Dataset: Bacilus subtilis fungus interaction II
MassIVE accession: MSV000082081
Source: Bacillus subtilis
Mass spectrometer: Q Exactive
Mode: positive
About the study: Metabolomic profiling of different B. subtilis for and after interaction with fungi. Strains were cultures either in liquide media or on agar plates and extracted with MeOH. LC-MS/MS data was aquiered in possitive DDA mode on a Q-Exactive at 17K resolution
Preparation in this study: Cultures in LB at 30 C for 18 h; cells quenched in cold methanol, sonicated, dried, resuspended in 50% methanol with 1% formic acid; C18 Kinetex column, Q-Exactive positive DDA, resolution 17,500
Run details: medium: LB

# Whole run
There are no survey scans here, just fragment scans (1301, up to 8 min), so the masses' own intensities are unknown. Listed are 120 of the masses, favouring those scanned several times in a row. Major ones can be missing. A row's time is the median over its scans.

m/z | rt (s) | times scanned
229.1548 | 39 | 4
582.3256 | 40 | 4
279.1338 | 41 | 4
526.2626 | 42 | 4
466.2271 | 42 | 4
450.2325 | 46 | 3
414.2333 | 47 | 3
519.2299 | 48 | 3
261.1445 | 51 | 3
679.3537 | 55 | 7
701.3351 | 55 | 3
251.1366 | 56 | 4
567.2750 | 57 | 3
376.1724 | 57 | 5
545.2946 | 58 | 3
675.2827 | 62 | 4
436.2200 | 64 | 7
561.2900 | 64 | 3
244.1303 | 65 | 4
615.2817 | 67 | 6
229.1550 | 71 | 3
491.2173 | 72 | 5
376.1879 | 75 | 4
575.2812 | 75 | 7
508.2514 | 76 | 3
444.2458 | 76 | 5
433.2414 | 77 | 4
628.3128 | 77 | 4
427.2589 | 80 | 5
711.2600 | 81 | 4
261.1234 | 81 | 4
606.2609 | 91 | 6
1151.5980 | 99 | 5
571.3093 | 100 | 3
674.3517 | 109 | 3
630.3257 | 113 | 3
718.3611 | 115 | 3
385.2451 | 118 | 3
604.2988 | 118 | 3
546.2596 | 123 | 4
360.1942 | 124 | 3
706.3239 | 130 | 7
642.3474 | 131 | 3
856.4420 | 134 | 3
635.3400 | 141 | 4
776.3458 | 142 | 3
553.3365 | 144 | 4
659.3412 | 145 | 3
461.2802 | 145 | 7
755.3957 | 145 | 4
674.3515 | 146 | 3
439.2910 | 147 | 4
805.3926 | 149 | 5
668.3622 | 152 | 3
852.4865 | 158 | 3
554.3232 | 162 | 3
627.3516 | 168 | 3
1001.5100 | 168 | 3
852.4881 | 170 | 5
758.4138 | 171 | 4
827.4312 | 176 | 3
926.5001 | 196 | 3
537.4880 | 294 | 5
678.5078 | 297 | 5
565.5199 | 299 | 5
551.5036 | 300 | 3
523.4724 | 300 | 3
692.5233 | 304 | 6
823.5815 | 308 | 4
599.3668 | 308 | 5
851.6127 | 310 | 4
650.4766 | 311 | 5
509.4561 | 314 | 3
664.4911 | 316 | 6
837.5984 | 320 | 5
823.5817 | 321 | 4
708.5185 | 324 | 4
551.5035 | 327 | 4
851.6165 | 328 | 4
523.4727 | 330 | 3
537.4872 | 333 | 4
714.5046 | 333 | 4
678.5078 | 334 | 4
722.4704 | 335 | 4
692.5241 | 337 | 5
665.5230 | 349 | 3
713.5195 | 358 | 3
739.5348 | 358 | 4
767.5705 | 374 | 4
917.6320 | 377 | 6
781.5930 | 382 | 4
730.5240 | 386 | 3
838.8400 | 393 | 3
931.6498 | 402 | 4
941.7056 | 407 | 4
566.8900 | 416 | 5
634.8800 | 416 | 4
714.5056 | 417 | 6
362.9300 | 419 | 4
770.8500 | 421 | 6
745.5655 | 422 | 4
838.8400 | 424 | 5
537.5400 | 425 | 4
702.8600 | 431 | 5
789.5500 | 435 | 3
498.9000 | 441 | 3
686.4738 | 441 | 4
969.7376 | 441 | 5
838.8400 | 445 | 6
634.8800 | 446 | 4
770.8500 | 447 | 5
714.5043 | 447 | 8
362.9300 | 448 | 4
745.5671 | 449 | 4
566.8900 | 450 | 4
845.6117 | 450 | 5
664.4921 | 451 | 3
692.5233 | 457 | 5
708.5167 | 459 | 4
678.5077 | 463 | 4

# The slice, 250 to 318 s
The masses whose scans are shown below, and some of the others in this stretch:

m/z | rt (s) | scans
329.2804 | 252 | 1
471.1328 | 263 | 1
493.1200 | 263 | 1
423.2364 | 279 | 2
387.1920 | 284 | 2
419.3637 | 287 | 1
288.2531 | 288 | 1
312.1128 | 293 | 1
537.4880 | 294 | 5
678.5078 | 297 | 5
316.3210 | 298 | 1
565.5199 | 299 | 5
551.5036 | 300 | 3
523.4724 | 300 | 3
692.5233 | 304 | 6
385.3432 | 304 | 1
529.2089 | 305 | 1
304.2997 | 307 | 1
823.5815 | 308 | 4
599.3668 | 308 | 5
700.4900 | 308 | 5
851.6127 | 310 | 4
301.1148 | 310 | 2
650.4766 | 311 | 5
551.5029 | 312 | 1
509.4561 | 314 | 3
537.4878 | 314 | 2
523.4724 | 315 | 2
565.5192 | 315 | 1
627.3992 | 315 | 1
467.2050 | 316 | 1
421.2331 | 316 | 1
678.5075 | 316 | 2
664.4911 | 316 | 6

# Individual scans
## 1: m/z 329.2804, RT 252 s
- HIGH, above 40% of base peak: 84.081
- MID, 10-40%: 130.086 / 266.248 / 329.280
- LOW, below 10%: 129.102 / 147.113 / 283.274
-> Level 2: Lauroyl Lysine | C18H36N2O3 | [M+H]+ | CCCCCCCCCCCC(=O)NCCCCC(N)C(=O)O Branching and double-bond position are not determined by this spectrum.
Peak assignments: 84.081 C5H10N+ | 129.102 C6H13N2O+ | 130.086 C6H12NO2+ | 147.113 C6H15N2O2+ | 266.248 C17H32NO+ | 329.280 C18H37N2O3+ precursor

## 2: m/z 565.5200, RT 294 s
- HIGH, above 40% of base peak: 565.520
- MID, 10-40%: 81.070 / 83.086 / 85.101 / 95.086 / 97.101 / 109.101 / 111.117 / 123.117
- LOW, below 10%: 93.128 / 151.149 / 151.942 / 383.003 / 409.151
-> Ion formula probably C36H69O4+.
Peak assignments: 81.070 C6H9+ | 83.086 C6H11+ | 85.101 C6H13+ | 95.086 C7H11+ | 97.101 C7H13+ | 109.101 C8H13+ | 111.117 C8H15+ | 123.117 C9H15+ | 151.149 C11H19+ | 565.520 C36H69O4+ precursor

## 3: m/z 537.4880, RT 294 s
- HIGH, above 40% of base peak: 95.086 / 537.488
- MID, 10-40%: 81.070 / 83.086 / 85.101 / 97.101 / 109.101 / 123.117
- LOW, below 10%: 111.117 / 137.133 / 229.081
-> The ion is best explained as C34H65O4+.
Peak assignments: 81.070 C6H9+ | 83.086 C6H11+ | 85.101 C6H13+ | 95.086 C7H11+ | 97.101 C7H13+ | 109.101 C8H13+ | 111.117 C8H15+ | 123.117 C9H15+ | 137.133 C10H17+ | 537.488 C34H65O4+ precursor

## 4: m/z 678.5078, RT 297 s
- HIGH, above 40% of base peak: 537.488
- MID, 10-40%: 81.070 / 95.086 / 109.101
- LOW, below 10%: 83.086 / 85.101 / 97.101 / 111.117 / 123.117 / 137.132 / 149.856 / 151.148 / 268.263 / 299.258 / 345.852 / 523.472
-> [M+H]+ of PE 31:0, C36H72NO8P (rule-based lipid annotation).
Peak assignments: 81.070 C6H9+ | 83.086 C6H11+ | 85.101 C6H13+ | 95.086 C7H11+ | 97.101 C7H13+ | 109.101 C8H13+ | 111.117 C8H15+ | 123.117 C9H15+ | 268.263 C17H34NO+ | 537.488 C34H65O4+

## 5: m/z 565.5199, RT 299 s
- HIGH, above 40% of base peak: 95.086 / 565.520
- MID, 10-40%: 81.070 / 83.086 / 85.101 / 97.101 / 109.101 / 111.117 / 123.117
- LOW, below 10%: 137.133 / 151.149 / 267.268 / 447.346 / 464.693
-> Ion formula C36H69O4+; adduct and structure open. Class: Glycerolipids.
Peak assignments: 81.070 C6H9+ | 83.086 C6H11+ | 85.101 C6H13+ | 95.086 C7H11+ | 97.101 C7H13+ | 109.101 C8H13+ | 111.117 C8H15+ | 123.117 C9H15+ | 137.133 C10H17+ | 151.149 C11H19+ | 267.268 C18H35O+ | 565.520 C36H69O4+ precursor

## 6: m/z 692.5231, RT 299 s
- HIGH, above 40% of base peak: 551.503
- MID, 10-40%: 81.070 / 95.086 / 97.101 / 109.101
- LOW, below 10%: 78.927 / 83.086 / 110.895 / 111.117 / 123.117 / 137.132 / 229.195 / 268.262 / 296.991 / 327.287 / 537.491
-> [M+H]+ of PE 32:0, C37H74NO8P (rule-based lipid annotation).
Peak assignments: 81.070 C6H9+ | 83.086 C6H11+ | 95.086 C7H11+ | 97.101 C7H13+ | 109.101 C8H13+ | 111.117 C8H15+ | 123.117 C9H15+ | 537.491 C34H65O4+ | 551.503 C35H67O4+

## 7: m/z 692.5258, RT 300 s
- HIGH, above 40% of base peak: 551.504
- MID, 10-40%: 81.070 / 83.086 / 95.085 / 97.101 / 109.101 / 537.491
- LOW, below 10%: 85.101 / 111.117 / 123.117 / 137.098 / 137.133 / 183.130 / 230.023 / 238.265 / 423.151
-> [M+H]+ of PE 32:0, C37H74NO8P (rule-based lipid annotation). Only the total of carbons and double bonds is known.
Peak assignments: 81.070 C6H9+ | 83.086 C6H11+ | 95.085 C7H11+ | 97.101 C7H13+ | 109.101 C8H13+ | 537.491 C34H65O4+ | 551.504 C35H67O4+

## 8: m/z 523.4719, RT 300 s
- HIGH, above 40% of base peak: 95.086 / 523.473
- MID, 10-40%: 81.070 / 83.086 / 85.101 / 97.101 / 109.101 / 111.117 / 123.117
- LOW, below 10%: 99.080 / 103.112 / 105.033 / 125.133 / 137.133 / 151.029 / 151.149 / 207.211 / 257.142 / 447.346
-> Ion formula probably C33H63O4+.
Peak assignments: 81.070 C6H9+ | 83.086 C6H11+ | 85.101 C6H13+ | 95.086 C7H11+ | 97.101 C7H13+ | 109.101 C8H13+ | 111.117 C8H15+ | 123.117 C9H15+ | 125.133 C9H17+ | 137.133 C10H17+ | 151.149 C11H19+ | 207.211 C15H27+ | 523.473 C33H63O4+ precursor

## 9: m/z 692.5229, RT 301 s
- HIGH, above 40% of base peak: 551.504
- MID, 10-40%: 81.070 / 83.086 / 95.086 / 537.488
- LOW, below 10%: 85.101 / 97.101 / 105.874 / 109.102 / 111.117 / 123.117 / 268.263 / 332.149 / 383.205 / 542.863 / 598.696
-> [M+H]+ of PE 32:0, C37H74NO8P (rule-based lipid annotation).
Peak assignments: 81.070 C6H9+ | 83.086 C6H11+ | 85.101 C6H13+ | 95.086 C7H11+ | 97.101 C7H13+ | 109.102 C8H13+ | 537.488 C34H65O4+ | 551.504 C35H67O4+

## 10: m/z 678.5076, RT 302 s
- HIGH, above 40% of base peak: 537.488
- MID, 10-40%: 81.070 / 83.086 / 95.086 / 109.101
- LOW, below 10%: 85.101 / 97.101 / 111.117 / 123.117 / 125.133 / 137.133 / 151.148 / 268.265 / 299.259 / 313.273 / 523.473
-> Lipid: PE 31:0 (C36H72NO8P, [M+H]+). Sum composition; the individual chains are not resolved.
Peak assignments: 81.070 C6H9+ | 83.086 C6H11+ | 85.101 C6H13+ | 95.086 C7H11+ | 97.101 C7H13+ | 109.101 C8H13+ | 111.117 C8H15+ | 123.117 C9H15+ | 137.133 C10H17+ | 268.265 C17H34NO+ | 537.488 C34H65O4+

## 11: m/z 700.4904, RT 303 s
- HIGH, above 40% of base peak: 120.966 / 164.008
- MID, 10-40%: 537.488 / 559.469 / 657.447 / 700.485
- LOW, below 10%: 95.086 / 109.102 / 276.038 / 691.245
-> Ion C36H72NNaO8P+, likely [M+Na]+ of C36H72NO8P; structure open. Class: Glycerophospholipids.
Peak assignments: 95.086 C7H11+ | 109.102 C8H13+ | 164.008 C2H8NNaO4P+ | 559.469 C34H64NaO4+ | 657.447 C34H67NaO8P+ | 700.485 C36H72NNaO8P+ precursor

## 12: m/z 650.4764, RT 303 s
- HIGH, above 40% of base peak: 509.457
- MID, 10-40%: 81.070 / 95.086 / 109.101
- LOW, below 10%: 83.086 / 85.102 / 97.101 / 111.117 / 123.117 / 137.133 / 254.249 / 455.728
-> Fragments are those of a phosphatidylethanolamine. Mass fits PE 29:0, C34H68NO8P, as [M+H]+.
Peak assignments: 81.070 C6H9+ | 83.086 C6H11+ | 85.102 C6H13+ | 95.086 C7H11+ | 97.101 C7H13+ | 109.101 C8H13+ | 123.117 C9H15+ | 254.249 C16H32NO+ | 509.457 C32H61O4+

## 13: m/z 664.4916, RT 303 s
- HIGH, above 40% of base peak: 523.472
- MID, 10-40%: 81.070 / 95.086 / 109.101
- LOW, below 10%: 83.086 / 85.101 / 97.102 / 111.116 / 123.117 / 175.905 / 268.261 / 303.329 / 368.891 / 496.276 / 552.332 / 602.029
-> [M+H]+ of PE 30:0, C35H70NO8P (rule-based lipid annotation).
Peak assignments: 81.070 C6H9+ | 85.101 C6H13+ | 95.086 C7H11+ | 97.102 C7H13+ | 109.101 C8H13+ | 123.117 C9H15+ | 523.472 C33H63O4+

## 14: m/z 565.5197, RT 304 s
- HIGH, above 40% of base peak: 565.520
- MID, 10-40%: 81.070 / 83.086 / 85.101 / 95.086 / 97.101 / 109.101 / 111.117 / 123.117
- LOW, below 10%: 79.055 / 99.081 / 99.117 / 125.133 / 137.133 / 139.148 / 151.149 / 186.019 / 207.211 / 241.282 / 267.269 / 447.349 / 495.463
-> Ion formula probably C36H69O4+.
Peak assignments: 81.070 C6H9+ | 83.086 C6H11+ | 85.101 C6H13+ | 95.086 C7H11+ | 97.101 C7H13+ | 109.101 C8H13+ | 111.117 C8H15+ | 123.117 C9H15+ | 137.133 C10H17+ | 151.149 C11H19+ | 207.211 C15H27+ | 565.520 C36H69O4+ precursor

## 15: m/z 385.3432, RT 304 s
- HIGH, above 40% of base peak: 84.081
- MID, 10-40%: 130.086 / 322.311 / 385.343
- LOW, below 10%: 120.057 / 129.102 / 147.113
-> Ion C22H45N2O3+, likely [M+H]+ of C22H44N2O3; structure open.
Peak assignments: 84.081 C5H10N+ | 130.086 C6H12NO2+ | 147.113 C6H15N2O2+ | 322.311 C21H40NO+ | 385.343 C22H45N2O3+ precursor
Possible structures for C22H44N2O3 [M+H]+ (probability): 2-amino-6-(hexadecanoylamino)hexanoic acid, CCCCCCCCCCCCCCCC(=O)NCCCCC(N)C(=O)O: 0.18 | Lys-C16:0, CCCCCCCCCCCCCCCC(=O)NC(CCCCN)C(=O)O: 0.12 | other: 0.70

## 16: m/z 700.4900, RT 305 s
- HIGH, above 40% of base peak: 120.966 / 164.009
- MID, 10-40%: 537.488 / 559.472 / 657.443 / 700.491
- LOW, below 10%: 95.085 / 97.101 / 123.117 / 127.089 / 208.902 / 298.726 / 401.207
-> Ion C36H72NNaO8P+, likely [M+Na]+ of C36H72NO8P; structure open. Class: Glycerophospholipids.
Peak assignments: 95.085 C7H11+ | 164.009 C2H8NNaO4P+ | 401.207 C18H35NaO6P+ | 559.472 C34H64NaO4+ | 700.491 C36H72NNaO8P+ precursor

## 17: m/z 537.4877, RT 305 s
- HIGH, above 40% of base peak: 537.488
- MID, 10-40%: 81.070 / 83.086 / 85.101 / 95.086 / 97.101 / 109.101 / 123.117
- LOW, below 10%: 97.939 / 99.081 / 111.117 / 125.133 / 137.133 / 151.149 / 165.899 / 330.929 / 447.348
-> Level 4: C34H65O4+.
Peak assignments: 81.070 C6H9+ | 83.086 C6H11+ | 85.101 C6H13+ | 95.086 C7H11+ | 97.101 C7H13+ | 99.081 C6H11O+ | 109.101 C8H13+ | 111.117 C8H15+ | 123.117 C9H15+ | 125.133 C9H17+ | 137.133 C10H17+ | 151.149 C11H19+ | 537.488 C34H65O4+ precursor

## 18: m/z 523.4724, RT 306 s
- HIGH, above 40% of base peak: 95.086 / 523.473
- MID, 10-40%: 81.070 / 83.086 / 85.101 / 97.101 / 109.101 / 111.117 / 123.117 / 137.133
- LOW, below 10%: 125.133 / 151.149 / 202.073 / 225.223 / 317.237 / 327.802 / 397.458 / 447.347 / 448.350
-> Ion formula probably C33H63O4+.
Peak assignments: 81.070 C6H9+ | 83.086 C6H11+ | 85.101 C6H13+ | 95.086 C7H11+ | 97.101 C7H13+ | 109.101 C8H13+ | 111.117 C8H15+ | 123.117 C9H15+ | 125.133 C9H17+ | 137.133 C10H17+ | 151.149 C11H19+ | 523.473 C33H63O4+ precursor

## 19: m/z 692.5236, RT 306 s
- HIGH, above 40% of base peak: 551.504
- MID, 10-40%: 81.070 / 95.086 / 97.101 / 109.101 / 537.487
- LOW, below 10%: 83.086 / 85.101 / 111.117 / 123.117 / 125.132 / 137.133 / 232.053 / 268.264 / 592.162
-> phosphatidylethanolamine; PE 32:0; C37H74NO8P; [M+H]+.
Peak assignments: 81.070 C6H9+ | 83.086 C6H11+ | 85.101 C6H13+ | 95.086 C7H11+ | 97.101 C7H13+ | 109.101 C8H13+ | 111.117 C8H15+ | 123.117 C9H15+ | 537.487 C34H65O4+ | 551.504 C35H67O4+

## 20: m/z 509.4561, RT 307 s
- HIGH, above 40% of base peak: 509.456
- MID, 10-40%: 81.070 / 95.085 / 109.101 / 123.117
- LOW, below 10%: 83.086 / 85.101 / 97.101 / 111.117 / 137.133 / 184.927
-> Ion formula probably C32H61O4+. May be an in-source fragment.
Peak assignments: 81.070 C6H9+ | 83.086 C6H11+ | 85.101 C6H13+ | 95.085 C7H11+ | 97.101 C7H13+ | 109.101 C8H13+ | 111.117 C8H15+ | 123.117 C9H15+ | 137.133 C10H17+ | 509.456 C32H61O4+ precursor

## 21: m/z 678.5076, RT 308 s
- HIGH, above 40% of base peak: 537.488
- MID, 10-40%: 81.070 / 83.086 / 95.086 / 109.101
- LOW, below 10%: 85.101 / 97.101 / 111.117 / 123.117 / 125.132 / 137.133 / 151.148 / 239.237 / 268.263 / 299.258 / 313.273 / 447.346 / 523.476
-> Fragments are those of a phosphatidylethanolamine. Mass fits PE 31:0, C36H72NO8P, as [M+H]+.
Peak assignments: 81.070 C6H9+ | 83.086 C6H11+ | 85.101 C6H13+ | 95.086 C7H11+ | 97.101 C7H13+ | 109.101 C8H13+ | 111.117 C8H15+ | 123.117 C9H15+ | 268.263 C17H34NO+ | 537.488 C34H65O4+

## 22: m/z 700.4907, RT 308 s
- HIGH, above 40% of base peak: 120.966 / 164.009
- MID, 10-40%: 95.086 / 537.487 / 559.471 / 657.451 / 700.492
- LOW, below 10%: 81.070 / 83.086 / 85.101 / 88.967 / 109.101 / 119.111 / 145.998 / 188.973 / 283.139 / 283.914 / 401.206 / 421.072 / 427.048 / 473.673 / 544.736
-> Ion C36H72NNaO8P+, likely [M+Na]+ of C36H72NO8P; structure open. Class: Glycerophospholipids.
Peak assignments: 81.070 C6H9+ | 83.086 C6H11+ | 95.086 C7H11+ | 109.101 C8H13+ | 164.009 C2H8NNaO4P+ | 559.471 C34H64NaO4+ | 657.451 C34H67NaO8P+ | 700.492 C36H72NNaO8P+ precursor

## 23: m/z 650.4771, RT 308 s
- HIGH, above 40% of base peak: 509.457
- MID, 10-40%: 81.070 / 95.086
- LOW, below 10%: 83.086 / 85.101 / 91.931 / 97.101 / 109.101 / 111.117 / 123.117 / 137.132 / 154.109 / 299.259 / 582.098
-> Fragments are those of a phosphatidylethanolamine. Mass fits PE 29:0, C34H68NO8P, as [M+H]+.
Peak assignments: 81.070 C6H9+ | 83.086 C6H11+ | 85.101 C6H13+ | 95.086 C7H11+ | 97.101 C7H13+ | 109.101 C8H13+ | 123.117 C9H15+ | 509.457 C32H61O4+

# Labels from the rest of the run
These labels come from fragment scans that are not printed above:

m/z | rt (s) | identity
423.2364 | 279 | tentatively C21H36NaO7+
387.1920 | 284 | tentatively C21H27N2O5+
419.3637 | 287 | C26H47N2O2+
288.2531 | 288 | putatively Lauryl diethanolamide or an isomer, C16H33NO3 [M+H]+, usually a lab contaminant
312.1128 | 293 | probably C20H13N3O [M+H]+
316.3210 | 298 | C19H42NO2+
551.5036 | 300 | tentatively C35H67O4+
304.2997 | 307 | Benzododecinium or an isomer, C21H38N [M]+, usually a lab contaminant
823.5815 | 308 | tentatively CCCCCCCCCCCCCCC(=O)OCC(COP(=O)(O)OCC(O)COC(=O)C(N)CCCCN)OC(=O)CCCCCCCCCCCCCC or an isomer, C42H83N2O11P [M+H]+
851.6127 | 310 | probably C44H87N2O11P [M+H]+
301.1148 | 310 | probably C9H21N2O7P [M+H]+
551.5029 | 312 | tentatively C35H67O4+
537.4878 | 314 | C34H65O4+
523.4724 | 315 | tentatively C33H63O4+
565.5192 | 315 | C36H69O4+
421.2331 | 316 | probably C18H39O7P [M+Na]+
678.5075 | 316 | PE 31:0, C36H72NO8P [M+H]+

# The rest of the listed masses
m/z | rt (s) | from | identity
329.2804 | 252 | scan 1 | putatively Lauroyl Lysine or an isomer, C18H36N2O3 [M+H]+
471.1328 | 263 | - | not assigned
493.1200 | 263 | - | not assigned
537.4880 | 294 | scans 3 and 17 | C34H65O4+
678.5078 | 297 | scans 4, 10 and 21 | PE 31:0, C36H72NO8P [M+H]+
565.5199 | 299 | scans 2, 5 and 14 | tentatively C36H69O4+
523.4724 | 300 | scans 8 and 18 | tentatively C33H63O4+
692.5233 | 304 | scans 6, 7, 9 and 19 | PE 32:0, C37H74NO8P [M+H]+
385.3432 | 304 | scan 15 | probably C22H44N2O3 [M+H]+
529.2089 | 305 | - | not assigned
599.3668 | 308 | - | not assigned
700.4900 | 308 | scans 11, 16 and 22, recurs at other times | probably C36H72NO8P [M+Na]+ (perhaps background, or a peak's tail)
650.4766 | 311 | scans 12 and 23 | PE 29:0, C34H68NO8P [M+H]+
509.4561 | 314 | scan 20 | tentatively C32H61O4+
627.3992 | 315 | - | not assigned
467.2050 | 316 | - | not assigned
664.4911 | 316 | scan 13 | PE 30:0, C35H70NO8P [M+H]+